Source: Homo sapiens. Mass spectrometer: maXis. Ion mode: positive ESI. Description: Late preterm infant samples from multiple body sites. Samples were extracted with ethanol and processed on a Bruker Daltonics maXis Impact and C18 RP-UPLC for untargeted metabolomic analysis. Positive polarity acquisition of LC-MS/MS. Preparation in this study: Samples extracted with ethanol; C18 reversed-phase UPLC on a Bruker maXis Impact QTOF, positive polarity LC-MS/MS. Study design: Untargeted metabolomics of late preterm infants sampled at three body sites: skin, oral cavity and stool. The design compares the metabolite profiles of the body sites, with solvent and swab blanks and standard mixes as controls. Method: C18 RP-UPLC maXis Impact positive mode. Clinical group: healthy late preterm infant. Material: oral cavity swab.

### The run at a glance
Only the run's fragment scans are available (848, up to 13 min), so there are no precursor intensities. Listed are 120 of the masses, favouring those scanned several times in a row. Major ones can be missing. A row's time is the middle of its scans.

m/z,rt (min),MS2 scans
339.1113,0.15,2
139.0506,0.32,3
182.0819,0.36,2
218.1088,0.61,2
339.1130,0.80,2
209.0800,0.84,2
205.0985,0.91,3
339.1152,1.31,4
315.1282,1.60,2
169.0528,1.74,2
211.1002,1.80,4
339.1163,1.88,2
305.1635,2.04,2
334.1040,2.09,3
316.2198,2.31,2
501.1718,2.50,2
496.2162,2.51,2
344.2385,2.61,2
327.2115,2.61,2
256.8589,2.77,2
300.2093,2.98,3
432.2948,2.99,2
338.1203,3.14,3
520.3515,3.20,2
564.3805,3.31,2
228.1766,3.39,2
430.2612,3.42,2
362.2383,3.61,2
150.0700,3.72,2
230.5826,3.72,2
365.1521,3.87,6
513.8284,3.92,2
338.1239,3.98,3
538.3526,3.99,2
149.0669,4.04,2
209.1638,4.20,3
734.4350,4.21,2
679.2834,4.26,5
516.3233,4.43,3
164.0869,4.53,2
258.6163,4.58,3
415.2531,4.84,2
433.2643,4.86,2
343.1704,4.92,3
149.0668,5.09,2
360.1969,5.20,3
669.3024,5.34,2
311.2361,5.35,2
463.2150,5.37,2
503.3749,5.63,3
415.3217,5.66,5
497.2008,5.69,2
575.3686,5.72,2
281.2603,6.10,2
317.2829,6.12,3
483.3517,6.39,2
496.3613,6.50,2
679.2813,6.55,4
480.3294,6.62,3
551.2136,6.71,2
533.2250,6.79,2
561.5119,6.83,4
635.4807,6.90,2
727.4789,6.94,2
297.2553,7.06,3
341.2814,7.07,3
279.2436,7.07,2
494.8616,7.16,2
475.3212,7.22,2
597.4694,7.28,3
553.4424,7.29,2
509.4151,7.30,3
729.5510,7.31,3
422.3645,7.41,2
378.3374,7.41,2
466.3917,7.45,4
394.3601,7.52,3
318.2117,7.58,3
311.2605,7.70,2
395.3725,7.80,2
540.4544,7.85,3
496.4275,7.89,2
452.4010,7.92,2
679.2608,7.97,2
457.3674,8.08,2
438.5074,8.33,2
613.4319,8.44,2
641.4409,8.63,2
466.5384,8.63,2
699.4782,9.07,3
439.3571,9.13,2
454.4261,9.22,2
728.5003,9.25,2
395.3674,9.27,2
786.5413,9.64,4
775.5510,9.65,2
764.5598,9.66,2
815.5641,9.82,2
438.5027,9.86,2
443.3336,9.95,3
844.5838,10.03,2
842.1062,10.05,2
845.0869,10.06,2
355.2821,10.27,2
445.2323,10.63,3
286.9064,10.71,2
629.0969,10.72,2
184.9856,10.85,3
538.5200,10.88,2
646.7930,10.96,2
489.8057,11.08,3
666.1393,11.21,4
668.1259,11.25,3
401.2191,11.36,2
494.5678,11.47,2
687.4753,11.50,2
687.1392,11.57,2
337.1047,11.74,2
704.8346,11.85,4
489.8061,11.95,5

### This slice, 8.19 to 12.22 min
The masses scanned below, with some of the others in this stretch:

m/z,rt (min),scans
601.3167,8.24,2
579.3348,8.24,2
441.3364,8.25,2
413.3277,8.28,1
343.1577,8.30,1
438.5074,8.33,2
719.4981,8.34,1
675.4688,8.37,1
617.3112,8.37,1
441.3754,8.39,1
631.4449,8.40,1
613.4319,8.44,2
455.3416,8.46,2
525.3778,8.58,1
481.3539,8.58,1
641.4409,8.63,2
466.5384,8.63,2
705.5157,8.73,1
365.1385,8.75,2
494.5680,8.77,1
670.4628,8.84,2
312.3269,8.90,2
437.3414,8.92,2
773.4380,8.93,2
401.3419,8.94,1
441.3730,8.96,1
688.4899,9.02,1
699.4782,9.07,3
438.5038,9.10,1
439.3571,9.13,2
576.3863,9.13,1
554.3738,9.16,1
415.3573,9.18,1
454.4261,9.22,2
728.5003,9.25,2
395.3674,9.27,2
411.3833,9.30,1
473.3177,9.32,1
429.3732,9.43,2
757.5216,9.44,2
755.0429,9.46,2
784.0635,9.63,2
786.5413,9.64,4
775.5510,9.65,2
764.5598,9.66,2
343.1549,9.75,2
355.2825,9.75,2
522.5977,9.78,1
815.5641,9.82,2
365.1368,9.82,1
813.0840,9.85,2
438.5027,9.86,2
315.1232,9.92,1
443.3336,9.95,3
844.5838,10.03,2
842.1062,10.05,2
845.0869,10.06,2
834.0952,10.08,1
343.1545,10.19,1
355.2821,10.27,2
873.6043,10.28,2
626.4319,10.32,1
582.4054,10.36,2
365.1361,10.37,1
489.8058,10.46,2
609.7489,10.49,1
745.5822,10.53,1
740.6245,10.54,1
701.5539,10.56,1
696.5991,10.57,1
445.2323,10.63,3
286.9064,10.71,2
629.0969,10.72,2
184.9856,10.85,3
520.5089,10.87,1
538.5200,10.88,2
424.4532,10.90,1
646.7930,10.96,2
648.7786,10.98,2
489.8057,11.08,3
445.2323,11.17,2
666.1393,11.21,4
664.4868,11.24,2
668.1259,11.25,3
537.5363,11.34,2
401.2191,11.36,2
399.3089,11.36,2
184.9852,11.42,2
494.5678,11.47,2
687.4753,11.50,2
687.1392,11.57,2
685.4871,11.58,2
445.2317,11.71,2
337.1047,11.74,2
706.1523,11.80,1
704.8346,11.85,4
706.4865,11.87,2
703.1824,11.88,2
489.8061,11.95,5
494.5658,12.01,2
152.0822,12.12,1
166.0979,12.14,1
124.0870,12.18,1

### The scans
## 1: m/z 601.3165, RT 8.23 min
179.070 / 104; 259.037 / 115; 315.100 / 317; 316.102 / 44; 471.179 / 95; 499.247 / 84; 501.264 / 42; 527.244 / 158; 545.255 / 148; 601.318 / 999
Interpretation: Likely formula C28H51O10P ([M+Na]+, ion C28H51NaO10P+). This scan alone may not settle the call.
Fragment ions: 471.179: C20H33NaO9P+; 527.244: C24H41NaO9P+ (C4H10O lost); 545.255: C24H43NaO10P+ (C4H8 lost); 601.318: precursor

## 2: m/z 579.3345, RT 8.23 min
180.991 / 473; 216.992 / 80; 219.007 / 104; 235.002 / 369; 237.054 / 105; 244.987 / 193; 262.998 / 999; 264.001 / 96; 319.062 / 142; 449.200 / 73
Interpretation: Elutes with scan 1, and the two masses fit one molecule, C28H51O10P, as [M+Na]+ there and [M+H]+ here. So this ion is probably C28H52O10P+.

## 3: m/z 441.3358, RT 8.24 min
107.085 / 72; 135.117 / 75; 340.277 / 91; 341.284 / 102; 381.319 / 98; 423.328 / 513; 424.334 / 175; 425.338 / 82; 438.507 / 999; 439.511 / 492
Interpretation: Ion formula probably C29H45O3+. This scan alone may not settle the call.

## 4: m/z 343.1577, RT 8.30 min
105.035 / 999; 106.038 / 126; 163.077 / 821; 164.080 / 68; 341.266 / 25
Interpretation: Tentatively Di(propylene glycol) dibenzoate, CC(COCC(C)OC(=O)c1ccccc1)OC(=O)c1ccccc1 (C20H22O5, [M+H]+). Class: Benzene and substituted derivatives.
Candidates for C20H22O5 [M+H]+, with the chance of each: Di(propylene glycol) dibenzoate, CC(COCC(C)OC(=O)c1ccccc1)OC(=O)c1ccccc1, p=61%; 2-(2-benzoyloxypropoxy)propyl benzoate, CC(COC(=O)c1ccccc1)OCC(C)OC(=O)c1ccccc1, p=11%; 3-(3-benzoyloxypropoxy)propyl benzoate, O=C(OCCCOCCCOC(=O)c1ccccc1)c1ccccc1, p=10%; 2-(1-benzoyloxypropan-2-yloxy)propyl benzoate, CC(COC(=O)c1ccccc1)OC(C)COC(=O)c1ccccc1, p=9%; something else, p=9%
Fragment ions: 105.035: C7H5O+; 163.077: C10H11O2+

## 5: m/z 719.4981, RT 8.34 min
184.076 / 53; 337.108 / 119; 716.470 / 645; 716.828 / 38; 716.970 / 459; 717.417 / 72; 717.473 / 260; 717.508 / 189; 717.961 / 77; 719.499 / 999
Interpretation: Ion formula probably C36H72NaO12+.

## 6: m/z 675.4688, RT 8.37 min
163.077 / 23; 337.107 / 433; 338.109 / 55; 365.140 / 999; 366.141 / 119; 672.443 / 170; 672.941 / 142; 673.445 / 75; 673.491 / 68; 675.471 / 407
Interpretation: Ion formula probably C34H68NaO11+. This ion alone may not settle the call.

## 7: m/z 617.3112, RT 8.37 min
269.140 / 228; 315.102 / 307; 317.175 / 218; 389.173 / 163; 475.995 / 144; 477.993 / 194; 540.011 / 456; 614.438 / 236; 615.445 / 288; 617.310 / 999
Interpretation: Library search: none. No confident formula.

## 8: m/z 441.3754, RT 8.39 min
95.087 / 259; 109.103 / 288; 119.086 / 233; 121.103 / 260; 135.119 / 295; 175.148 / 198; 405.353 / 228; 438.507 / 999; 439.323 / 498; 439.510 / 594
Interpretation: The ion is C30H49O2+. This scan alone may not settle the call.

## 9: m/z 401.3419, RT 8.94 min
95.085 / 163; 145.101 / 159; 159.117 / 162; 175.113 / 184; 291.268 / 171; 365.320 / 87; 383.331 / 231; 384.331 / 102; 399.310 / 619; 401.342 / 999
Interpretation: Likely formula C27H44O2 ([M+H]+, ion C27H45O2+). Class: Steroids and steroid derivatives. This scan alone may not settle the call.
Candidates for C27H44O2 [M+H]+, with the chance of each: 7-Oxocholesterol, CC(C)CCCC(C)C1CCC2C3C(=O)C=C4CC(O)CCC4(C)C3CCC12C, p=46%; CC(C)CCCC(C)C1CCC2C3C(=O)CC4CCC=C(O)C4(C)C3CCC12C, p=9%; CC(C)CCCC(C)C1CCC2C3=C(C(=O)CC21C)C1(C)CCC(O)CC1CC3, p=6%; Colestolone, CC(C)CCCC(C)C1CC(=O)C2=C3CCC4CC(O)CCC4(C)C3CCC21C, p=4%; something else, p=35%
Fragment ions: 95.085: C7H11+; 145.101: C11H13+; 159.117: C12H15+; 175.113: C12H15O+; 291.268: C20H35O+; 365.320: C27H41+ (2 H2O lost); 383.331: C27H43O+ (H2O lost); 401.342: precursor

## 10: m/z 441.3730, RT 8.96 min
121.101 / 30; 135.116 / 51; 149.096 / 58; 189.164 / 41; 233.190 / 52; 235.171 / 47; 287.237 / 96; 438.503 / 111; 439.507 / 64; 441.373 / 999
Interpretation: The ion is C30H49O2+. This scan alone may not settle the call.
Fragment ions: 121.101: C9H13+; 135.116: C10H15+; 149.096: C10H13O+; 189.164: C14H21+; 233.190: C16H25O+; 235.171: C15H23O2+; 287.237: C20H31O+; 441.373: precursor

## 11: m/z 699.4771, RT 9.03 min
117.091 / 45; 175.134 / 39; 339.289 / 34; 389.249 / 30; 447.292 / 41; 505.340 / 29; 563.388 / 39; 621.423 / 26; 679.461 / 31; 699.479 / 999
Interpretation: A weak lead: PC 30:4, C38H68NO8P, [M+H]+. What was isolated is the M+1 isotope of that ion.

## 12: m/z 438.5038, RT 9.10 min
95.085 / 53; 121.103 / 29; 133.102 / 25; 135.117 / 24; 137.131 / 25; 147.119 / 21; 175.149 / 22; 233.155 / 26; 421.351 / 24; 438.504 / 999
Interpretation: Ion formula probably C30H64N+.

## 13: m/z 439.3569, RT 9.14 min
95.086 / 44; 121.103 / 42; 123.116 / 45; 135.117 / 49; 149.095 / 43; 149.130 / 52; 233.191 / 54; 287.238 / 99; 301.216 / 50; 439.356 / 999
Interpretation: Likely formula C30H46O2 ([M+H]+, ion C30H47O2+). Class: Prenol lipids.
Candidates for C30H46O2 [M+H]+, with the chance of each: Olean-12-ene-3,11-dione, CC1(C)CCC2(C)CCC3(C)C(=CC(=O)C4C5(C)CCC(=O)C(C)(C)C5CCC43C)C2C1, p=6%; CC1CCC2(C)CCC3(C)C(=CC(=O)C4C5(C)CCC(=O)C(C)(C)C5CCC43C)C2C1C, p=4%; something else, p=90%
Fragment ions: 95.086: C7H11+; 121.103: C9H13+; 123.116: C9H15+; 135.117: C10H15+; 149.095: C10H13O+; 233.191: C16H25O+; 287.238: C20H31O+; 301.216: C20H29O2+; 439.356: precursor

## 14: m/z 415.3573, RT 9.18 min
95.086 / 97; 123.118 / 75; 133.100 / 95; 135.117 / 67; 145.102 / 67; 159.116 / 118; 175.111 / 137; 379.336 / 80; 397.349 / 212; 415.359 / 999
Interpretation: Likely formula C28H46O2 ([M+H]+, ion C28H47O2+). Class: Steroids and steroid derivatives.
Candidates for C28H46O2 [M+H]+, with the chance of each: CC(C)C(C)CCC(C)C1CCC2C3C(C=O)=C4CC(O)CCC4(C)C3CCC12C, p=37%; CC(C)C(C)CCC(C)C1CCC2C3C(=O)C(=O)C4CCCCC4(C)C3CCC12C, p=7%; 7-Ketocampesterol, CC(C)C(C)CCC(C)C1CCC2C3C(=O)C=C4CC(O)CCC4(C)C3CCC12C, p=3%; something else, p=53%
Fragment ions: 95.086: C7H11+; 123.118: C9H15+; 133.100: C10H13+; 135.117: C10H15+; 145.102: C11H13+; 159.116: C12H15+; 175.111: C12H15O+; 379.336: C28H43+ (2 H2O lost); 397.349: C28H45O+ (H2O lost); 415.359: precursor

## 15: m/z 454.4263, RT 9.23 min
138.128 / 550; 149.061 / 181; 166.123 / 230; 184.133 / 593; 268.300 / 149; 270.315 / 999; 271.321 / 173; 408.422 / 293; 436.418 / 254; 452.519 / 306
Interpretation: Tentatively 10-(octadecylamino)-10-oxodecanoic acid, CCCCCCCCCCCCCCCCCCNC(=O)CCCCCCCCC(=O)O or a related isomer (C28H55NO3, [M+H]+). Class: Fatty Acyls. This scan alone may not settle the call.
Fragment ions: 138.128: C9H16N+; 166.123: C10H16NO+; 184.133: C10H18NO2+; 268.300: C18H38N+; 270.315: C18H40N+; 408.422: C27H54NO+ (CH2O2 lost); 436.418: C28H54NO2+ (H2O lost)

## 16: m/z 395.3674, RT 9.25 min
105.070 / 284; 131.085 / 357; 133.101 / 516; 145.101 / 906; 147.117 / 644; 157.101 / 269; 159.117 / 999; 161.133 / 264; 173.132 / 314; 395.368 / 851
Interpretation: Ion formula probably C29H47+. Class: Steroids and steroid derivatives.
Candidates, with the chance of each: Ikshusterol, CCC(CCC(C)C1CCC2C3C(O)C=C4CC(O)CCC4(C)C3CCC12C)C(C)C as [M+H-2H2O]+, p=19%; Stigmast-4-ene-3,6-diol, CCC(CCC(C)C1CCC2C3CC(O)C4=CC(O)CCC4(C)C3CCC12C)C(C)C as [M+H-2H2O]+, p=4%; CCC(CCC(C)C1CCC2C3C=CC4=CC=CCC4(C)C3CCC12C)C(C)C as [M+H]+, p=4%; something else, p=73%
Fragment ions: 105.070: C8H9+; 131.085: C10H11+; 133.101: C10H13+; 145.101: C11H13+; 147.117: C11H15+; 157.101: C12H13+; 159.117: C12H15+; 161.133: C12H17+; 173.132: C13H17+; 395.368: precursor

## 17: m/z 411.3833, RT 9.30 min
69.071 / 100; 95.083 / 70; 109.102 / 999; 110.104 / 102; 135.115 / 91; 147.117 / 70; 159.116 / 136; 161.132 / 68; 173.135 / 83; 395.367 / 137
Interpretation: Likely formula C26H50O3 ([M+H]+, ion C26H51O3+). This scan alone may not settle the call.
Fragment ions: 69.071: C5H9+; 109.102: C8H13+; 135.115: C10H15+; 147.117: C11H15+; 159.116: C12H15+; 161.132: C12H17+; 173.135: C13H17+

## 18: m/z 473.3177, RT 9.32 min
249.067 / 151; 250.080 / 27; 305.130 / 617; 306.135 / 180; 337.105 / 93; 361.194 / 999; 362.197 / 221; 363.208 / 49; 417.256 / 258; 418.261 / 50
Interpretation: Likely formula C29H45O3P ([M+H]+, ion C29H46O3P+).
Candidates for C29H45O3P [M+H]+, with the chance of each: CC(C)(C)c1ccc(OP(C)(=O)Oc2ccc(C(C)(C)C)cc2C(C)(C)C)c(C(C)(C)C)c1, p=25%; bis(2,4-ditert-butylphenyl) methyl phosphite, COP(Oc1ccc(C(C)(C)C)cc1C(C)(C)C)Oc1ccc(C(C)(C)C)cc1C(C)(C)C, p=14%; Cc1cc(C(C)(C)C)c(OP(O)Oc2ccc(C(C)(C)C)cc2C(C)(C)C)c(C(C)(C)C)c1, p=11%; something else, p=50%
Fragment ions: 305.130: C17H22O3P+; 361.194: C21H30O3P+; 363.208: C21H32O3P+; 417.256: C25H38O3P+ (C4H8 lost)

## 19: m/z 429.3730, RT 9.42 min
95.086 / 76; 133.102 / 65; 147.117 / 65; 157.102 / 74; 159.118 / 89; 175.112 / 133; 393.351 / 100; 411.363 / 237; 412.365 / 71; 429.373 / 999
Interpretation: Tentatively CCC(CCC(C)C1CCC2C3C(=O)C=C4CC(O)CCC4(C)C3CCC12C)C(C)C or a related isomer (C29H48O2, [M+H]+). Class: Steroids and steroid derivatives.
Candidates for C29H48O2 [M+H]+, with the chance of each: CCC(CCC(C)C1CCC2C3C(=O)C=C4CC(O)CCC4(C)C3CCC12C)C(C)C, p=24%; 6alpha-hydroxystigmast-4-en-3-one, CCC(CCC(C)C1CCC2C3CC(O)C4=CC(=O)CCC4(C)C3CCC12C)C(C)C, p=10%; CCC(CCC(C)C1CCC2C3C(C=O)=C4CC(O)CCC4(C)C3CCC12C)C(C)C, p=5%; something else, p=61%
Fragment ions: 95.086: C7H11+; 133.102: C10H13+; 147.117: C11H15+; 157.102: C12H13+; 159.118: C12H15+; 175.112: C12H15O+; 393.351: C29H45+ (2 H2O lost); 411.363: C29H47O+ (H2O lost); 429.373: precursor

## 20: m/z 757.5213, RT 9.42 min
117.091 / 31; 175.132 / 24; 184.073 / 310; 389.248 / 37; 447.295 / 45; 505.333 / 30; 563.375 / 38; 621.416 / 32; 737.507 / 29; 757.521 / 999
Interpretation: Ion formula probably C42H75N2NaO6P+. This ion alone may not settle the call.
Fragment ions: 117.091: C6H13O2+; 175.132: C9H19O3+; 757.521: precursor

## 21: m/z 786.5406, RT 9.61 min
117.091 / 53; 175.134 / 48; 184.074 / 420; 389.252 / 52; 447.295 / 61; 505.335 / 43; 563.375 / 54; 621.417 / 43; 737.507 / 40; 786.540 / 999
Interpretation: Ion formula probably C44H78NNaO7P+. This ion alone may not settle the call.
Fragment ions: 117.091: C6H13O2+; 175.134: C9H19O3+; 786.540: precursor

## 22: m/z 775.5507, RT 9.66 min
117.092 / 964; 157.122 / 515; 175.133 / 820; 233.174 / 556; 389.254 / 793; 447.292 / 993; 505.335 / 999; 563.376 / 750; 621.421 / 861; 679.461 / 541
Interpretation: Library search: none. No confident formula.

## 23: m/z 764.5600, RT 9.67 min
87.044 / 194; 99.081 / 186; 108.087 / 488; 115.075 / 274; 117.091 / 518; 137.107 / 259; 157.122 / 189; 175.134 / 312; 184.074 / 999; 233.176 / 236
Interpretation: Lipid: PC O-36:6 (C44H78NO7P, [M+H]+).
Fragment ions: 87.044: C4H7O2+; 99.081: C6H11O+; 115.075: C6H11O2+; 117.091: C6H13O2+; 157.122: C9H17O2+; 175.134: C9H19O3+; 184.074: C5H15NO4P+; 233.176: C12H25O4+

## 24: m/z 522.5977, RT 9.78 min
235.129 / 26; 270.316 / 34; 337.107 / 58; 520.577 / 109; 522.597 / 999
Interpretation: The ion is C36H76N+.

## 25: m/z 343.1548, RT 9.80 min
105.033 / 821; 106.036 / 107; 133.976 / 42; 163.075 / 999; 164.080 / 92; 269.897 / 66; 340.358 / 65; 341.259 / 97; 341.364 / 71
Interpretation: Tentatively Di(propylene glycol) dibenzoate, CC(COCC(C)OC(=O)c1ccccc1)OC(=O)c1ccccc1 or a related isomer (C20H22O5, [M+H]+). This scan alone may not settle the call.
Candidates for C20H22O5 [M+H]+, with the chance of each: Di(propylene glycol) dibenzoate, CC(COCC(C)OC(=O)c1ccccc1)OC(=O)c1ccccc1, p=33%; 3-(3-benzoyloxypropoxy)propyl benzoate, O=C(OCCCOCCCOC(=O)c1ccccc1)c1ccccc1, p=15%; 2-(2-benzoyloxypropoxy)propyl benzoate, CC(COC(=O)c1ccccc1)OCC(C)OC(=O)c1ccccc1, p=9%; 3-(2-benzoyloxypropoxy)propyl benzoate, CC(COCCCOC(=O)c1ccccc1)OC(=O)c1ccccc1, p=4%; something else, p=39%
Fragment ions: 105.033: C7H5O+; 163.075: C10H11O2+

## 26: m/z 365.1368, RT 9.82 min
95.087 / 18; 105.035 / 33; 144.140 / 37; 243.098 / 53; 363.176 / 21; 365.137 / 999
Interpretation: Ion formula probably C20H22NaO5+.
Fragment ions: 95.087: C7H11+; 105.035: C7H5O+; 243.098: C13H16NaO3+; 365.137: precursor

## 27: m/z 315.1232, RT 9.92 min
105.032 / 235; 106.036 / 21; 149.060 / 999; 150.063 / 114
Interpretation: [M+H]+ of C18H18O5; probably Diethylene glycol dibenzoate, O=C(OCCOCCOC(=O)c1ccccc1)c1ccccc1 or a near isomer.
Candidates for C18H18O5 [M+H]+, with the chance of each: Diethylene glycol dibenzoate, O=C(OCCOCCOC(=O)c1ccccc1)c1ccccc1, p=42%; something else, p=58%
Fragment ions: 105.032: C7H5O+; 149.060: C9H9O2+

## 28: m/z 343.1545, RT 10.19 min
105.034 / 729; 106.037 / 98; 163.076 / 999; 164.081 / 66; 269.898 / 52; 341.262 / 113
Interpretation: Tentatively Di(propylene glycol) dibenzoate, CC(COCC(C)OC(=O)c1ccccc1)OC(=O)c1ccccc1 (C20H22O5, [M+H]+). Class: Benzene and substituted derivatives.
Candidates for C20H22O5 [M+H]+, with the chance of each: Di(propylene glycol) dibenzoate, CC(COCC(C)OC(=O)c1ccccc1)OC(=O)c1ccccc1, p=61%; 2-(2-benzoyloxypropoxy)propyl benzoate, CC(COC(=O)c1ccccc1)OCC(C)OC(=O)c1ccccc1, p=11%; 3-(3-benzoyloxypropoxy)propyl benzoate, O=C(OCCCOCCCOC(=O)c1ccccc1)c1ccccc1, p=10%; 2-(1-benzoyloxypropan-2-yloxy)propyl benzoate, CC(COC(=O)c1ccccc1)OC(C)COC(=O)c1ccccc1, p=9%; something else, p=9%
Fragment ions: 105.034: C7H5O+; 163.076: C10H11O2+

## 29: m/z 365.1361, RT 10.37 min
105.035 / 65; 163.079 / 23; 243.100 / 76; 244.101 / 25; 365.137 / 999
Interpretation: Ion formula probably C20H22NaO5+. This scan alone may not settle the call.
Fragment ions: 105.035: C7H5O+; 365.137: precursor

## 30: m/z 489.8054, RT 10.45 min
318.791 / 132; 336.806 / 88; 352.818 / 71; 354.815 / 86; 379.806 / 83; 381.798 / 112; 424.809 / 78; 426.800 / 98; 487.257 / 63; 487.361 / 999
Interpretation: Reads as inorganic or metal-containing ion.

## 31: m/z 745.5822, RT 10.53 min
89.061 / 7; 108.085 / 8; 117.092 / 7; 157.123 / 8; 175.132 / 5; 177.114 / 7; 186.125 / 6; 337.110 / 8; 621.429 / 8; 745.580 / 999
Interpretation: Likely formula C40H82O10 ([M+Na]+, ion C40H82NaO10+). This ion alone may not settle the call.
Fragment ions: 117.092: C6H13O2+; 157.123: C9H17O2+; 175.132: C9H19O3+; 745.580: precursor

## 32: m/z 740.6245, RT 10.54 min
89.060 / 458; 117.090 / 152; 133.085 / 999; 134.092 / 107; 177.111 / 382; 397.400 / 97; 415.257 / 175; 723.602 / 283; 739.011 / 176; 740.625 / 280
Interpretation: Appears at about the same time as scan 31, and together they fit one molecule, C40H82O10, as [M+Na]+ there and [M+NH4]+ here. That would make the ion C40H86NO10+.
Candidates for C40H82O10 [M+NH4]+, with the chance of each: CCCCCCCCCCCCCCCCCCCCCCOCCOCCOCCOCCOCCOCCOCCOCCOCCO (in silico), p=12%; something else, p=88%
Fragment ions: 117.090: C6H13O2+; 397.400: C26H53O2+; 415.257: C18H39O10+; 723.602: C40H83O10+ (NH3 lost); 740.625: precursor

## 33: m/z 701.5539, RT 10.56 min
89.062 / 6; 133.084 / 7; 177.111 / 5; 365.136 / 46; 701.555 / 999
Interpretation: Ion formula probably C38H78NaO9+. This ion alone may not settle the call.

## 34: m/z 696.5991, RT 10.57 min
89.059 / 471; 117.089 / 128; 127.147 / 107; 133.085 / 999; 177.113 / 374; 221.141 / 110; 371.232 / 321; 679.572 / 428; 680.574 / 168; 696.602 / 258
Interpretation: Likely formula C38H78O9 ([M+NH4]+, ion C38H82NO9+). Class: Organooxygen compounds.
Candidates for C38H78O9 [M+NH4]+, with the chance of each: CCCCCCCCCCCCCCCCCCCCCCOCCOCCOCCOCCOCCOCCOCCOCCO (in silico), p=17%; something else, p=83%
Fragment ions: 127.147: C9H19+; 679.572: C38H79O9+ (NH3 lost); 696.602: precursor

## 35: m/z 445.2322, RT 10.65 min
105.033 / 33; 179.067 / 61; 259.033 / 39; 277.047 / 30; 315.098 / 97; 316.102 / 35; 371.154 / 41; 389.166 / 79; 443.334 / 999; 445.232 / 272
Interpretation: Ion formula probably C20H39NaO7P+. Some main peaks are unassigned, so the spectrum may be mixed.

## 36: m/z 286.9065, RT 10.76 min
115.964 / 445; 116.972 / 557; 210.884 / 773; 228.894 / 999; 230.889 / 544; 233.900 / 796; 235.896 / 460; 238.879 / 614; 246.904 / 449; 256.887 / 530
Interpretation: Reads as inorganic or metal-containing ion.

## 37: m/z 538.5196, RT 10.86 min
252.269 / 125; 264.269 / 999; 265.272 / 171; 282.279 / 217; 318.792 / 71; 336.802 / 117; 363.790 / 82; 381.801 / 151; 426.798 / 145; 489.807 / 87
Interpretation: Lipid: Cer 18:1;O2/16:0 (C34H67NO3, [M+H]+). Double-bond positions are not determined.
Fragment ions: 252.269: C17H34N+; 264.269: C18H34N+; 282.279: C18H36NO+

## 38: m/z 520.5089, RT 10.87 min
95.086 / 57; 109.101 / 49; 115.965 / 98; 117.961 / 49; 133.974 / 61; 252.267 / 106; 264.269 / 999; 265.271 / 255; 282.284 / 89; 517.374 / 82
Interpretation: Comes out with scan 37, and together they fit one molecule, C34H67NO3, as [M+H]+ there and [M+H-H2O]+ here. Lipid: Cer 18:1;O2/16:0 (C34H67NO3, [M+H-H2O]+).
Fragment ions: 95.086: C7H11+; 109.101: C8H13+; 252.267: C17H34N+; 264.269: C18H34N+

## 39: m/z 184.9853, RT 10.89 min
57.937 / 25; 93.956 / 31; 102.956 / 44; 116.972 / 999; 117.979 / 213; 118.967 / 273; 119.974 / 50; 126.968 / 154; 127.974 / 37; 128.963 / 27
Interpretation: Reads as inorganic or metal-containing ion.

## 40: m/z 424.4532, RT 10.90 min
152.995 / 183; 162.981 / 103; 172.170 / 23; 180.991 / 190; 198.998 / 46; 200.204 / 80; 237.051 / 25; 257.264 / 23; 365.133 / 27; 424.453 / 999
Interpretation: Ion formula probably C28H58NO+. This scan alone may not settle the call.

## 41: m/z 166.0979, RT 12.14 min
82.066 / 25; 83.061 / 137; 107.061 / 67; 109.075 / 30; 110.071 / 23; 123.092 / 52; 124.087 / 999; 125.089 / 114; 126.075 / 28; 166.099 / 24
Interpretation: Likely formula C8H11N3O ([M+H]+, ion C8H12N3O+). Class: Organonitrogen compounds.
Candidates for C8H11N3O [M+H]+, with the chance of each: N-(4,6-dimethylpyrimidin-2-yl)acetamide, CC(=O)Nc1nc(C)cc(C)n1, p=5%; N-(2,5-dimethylpyrimidin-4-yl)acetamide, CC(=O)Nc1nc(C)ncc1C (in silico), p=5%; something else, p=90%
Fragment ions: 83.061: C4H7N2+ (C4H5NO lost); 107.061: C6H7N2+ (C2H5NO lost); 123.092: C7H11N2+ (HNCO lost); 124.087: C6H10N3+ (C2H2O lost); 166.099: precursor

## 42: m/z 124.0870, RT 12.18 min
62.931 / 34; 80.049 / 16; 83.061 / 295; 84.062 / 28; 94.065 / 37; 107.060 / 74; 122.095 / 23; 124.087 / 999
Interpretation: The ion is C6H10N3+. Class: Diazines.
Fragment ions: 80.049: C5H6N+ (CH4N2 lost); 83.061: C4H7N2+ (C2H3N lost); 107.060: C6H7N2+ (NH3 lost); 124.087: precursor

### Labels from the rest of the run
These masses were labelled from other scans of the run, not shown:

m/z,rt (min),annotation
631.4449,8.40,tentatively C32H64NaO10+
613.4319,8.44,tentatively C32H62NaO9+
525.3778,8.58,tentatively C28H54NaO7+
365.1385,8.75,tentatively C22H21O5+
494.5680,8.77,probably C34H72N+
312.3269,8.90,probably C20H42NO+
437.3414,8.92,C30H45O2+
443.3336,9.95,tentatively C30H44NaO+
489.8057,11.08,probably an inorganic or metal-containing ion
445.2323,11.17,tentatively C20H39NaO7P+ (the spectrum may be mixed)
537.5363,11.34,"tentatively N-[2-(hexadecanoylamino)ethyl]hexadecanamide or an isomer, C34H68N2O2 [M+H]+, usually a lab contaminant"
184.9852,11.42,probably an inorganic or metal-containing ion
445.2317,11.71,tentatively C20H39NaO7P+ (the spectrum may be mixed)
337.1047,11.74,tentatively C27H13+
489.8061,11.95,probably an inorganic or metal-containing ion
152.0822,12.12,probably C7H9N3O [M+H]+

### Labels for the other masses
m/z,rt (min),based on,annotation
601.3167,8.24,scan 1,probably C28H51O10P [M+Na]+
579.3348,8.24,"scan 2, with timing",probably [M+H]+ of the molecule that gives 601.3167 (C28H51O10P)
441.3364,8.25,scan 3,tentatively C29H45O3+
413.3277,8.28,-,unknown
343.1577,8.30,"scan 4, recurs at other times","tentatively Di(propylene glycol) dibenzoate, C20H22O5 [M+H]+, usually a lab contaminant (perhaps background, or a peak's tail)"
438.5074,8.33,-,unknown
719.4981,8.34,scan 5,tentatively C36H72NaO12+
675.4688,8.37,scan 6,tentatively C34H68NaO11+
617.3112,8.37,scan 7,unknown
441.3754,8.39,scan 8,probably C30H49O2+
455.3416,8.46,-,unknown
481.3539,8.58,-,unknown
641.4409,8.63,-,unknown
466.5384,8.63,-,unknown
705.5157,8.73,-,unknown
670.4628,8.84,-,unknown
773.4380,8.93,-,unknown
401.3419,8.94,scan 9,probably C27H44O2 [M+H]+
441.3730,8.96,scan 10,probably C30H49O2+
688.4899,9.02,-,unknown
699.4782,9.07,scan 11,perhaps an isotope peak of C38H69NO8P+
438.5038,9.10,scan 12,tentatively C30H64N+
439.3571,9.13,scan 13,probably C30H46O2 [M+H]+
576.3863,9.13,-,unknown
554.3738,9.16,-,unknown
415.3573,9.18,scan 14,probably C28H46O2 [M+H]+
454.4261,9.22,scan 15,"tentatively 10-(octadecylamino)-10-oxodecanoic acid or an isomer, C28H55NO3 [M+H]+, usually a lab contaminant"
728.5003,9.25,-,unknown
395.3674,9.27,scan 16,tentatively C29H47+
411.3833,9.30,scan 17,probably C26H50O3 [M+H]+
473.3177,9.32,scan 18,probably C29H45O3P [M+H]+
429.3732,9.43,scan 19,"tentatively CCC(CCC(C)C1CCC2C3C(=O)C=C4CC(O)CCC4(C)C3CCC12C)C(C)C or an isomer, C29H48O2 [M+H]+"
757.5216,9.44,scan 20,tentatively C42H75N2NaO6P+
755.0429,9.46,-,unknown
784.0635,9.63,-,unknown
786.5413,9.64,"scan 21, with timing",probably [M+Na]+ of the molecule that gives 764.5598 (PC O-36:6)
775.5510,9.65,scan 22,unknown
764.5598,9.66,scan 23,"PC O-36:6, C44H78NO7P [M+H]+"
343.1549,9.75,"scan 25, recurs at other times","tentatively Di(propylene glycol) dibenzoate or an isomer, C20H22O5 [M+H]+, usually a lab contaminant (perhaps background, or a peak's tail)"
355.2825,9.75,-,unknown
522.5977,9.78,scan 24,probably C36H76N+
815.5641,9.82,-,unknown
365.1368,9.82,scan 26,tentatively C20H22NaO5+
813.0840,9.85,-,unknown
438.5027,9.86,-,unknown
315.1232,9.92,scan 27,"likely Diethylene glycol dibenzoate or an isomer, C18H18O5 [M+H]+, usually a lab contaminant"
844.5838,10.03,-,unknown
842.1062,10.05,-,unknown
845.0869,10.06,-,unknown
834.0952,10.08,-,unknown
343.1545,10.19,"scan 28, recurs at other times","tentatively Di(propylene glycol) dibenzoate, C20H22O5 [M+H]+, usually a lab contaminant (perhaps background, or a peak's tail)"
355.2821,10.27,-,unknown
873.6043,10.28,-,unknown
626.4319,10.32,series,"likely a PEG-type polymer or detergent, in a series 44.026 Da apart in neutral mass"
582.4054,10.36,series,"likely a PEG-type polymer or detergent, in a series 44.026 Da apart in neutral mass"
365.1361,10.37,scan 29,tentatively C20H22NaO5+
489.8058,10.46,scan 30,probably an inorganic or metal-containing ion
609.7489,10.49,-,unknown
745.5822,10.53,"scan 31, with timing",probably [M+Na]+ of the molecule that gives 740.6245 (C40H82O10)
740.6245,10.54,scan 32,probably C40H82O10 [M+NH4]+
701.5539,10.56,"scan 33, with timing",probably [M+Na]+ of the molecule that gives 696.5991 (C38H78O9)
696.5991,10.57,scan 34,probably C38H78O9 [M+NH4]+
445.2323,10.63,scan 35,tentatively C20H39NaO7P+ (the spectrum may be mixed)
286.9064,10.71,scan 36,probably an inorganic or metal-containing ion
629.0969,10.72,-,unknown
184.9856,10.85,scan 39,probably an inorganic or metal-containing ion
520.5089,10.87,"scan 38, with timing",probably [M+H-H2O]+ of the molecule that gives 538.5200 (Cer 18:1;O2/16:0)
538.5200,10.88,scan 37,"Cer 18:1;O2/16:0, C34H67NO3 [M+H]+"
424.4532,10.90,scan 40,tentatively C28H58NO+
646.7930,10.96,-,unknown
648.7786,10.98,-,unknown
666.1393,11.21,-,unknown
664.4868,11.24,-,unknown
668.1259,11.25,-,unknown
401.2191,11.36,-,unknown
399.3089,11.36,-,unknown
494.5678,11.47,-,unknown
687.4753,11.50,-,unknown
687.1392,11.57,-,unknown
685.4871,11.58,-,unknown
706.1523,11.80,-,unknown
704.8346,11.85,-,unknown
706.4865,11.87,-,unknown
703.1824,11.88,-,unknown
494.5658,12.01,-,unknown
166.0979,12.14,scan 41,probably C8H11N3O [M+H]+
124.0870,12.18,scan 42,C6H10N3+

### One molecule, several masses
- At 8.24 min, 2 masses probably come from one molecule, C28H51O10P: 601.3167 [M+Na]+ and 579.3348 [M+H]+.
- At 9.66 min, 2 masses probably come from one molecule, PC O-36:6 (C44H78NO7P): 764.5598 [M+H]+ and 786.5413 [M+Na]+.
- At 10.54 min, 2 masses probably come from one molecule, C40H82O10: 740.6245 [M+NH4]+ and 745.5822 [M+Na]+.
- At 10.57 min, 2 masses probably come from one molecule, C38H78O9: 696.5991 [M+NH4]+ and 701.5539 [M+Na]+.
- At 10.88 min, 2 masses probably come from one molecule, Cer 18:1;O2/16:0 (C34H67NO3): 538.5200 [M+H]+ and 520.5089 [M+H-H2O]+.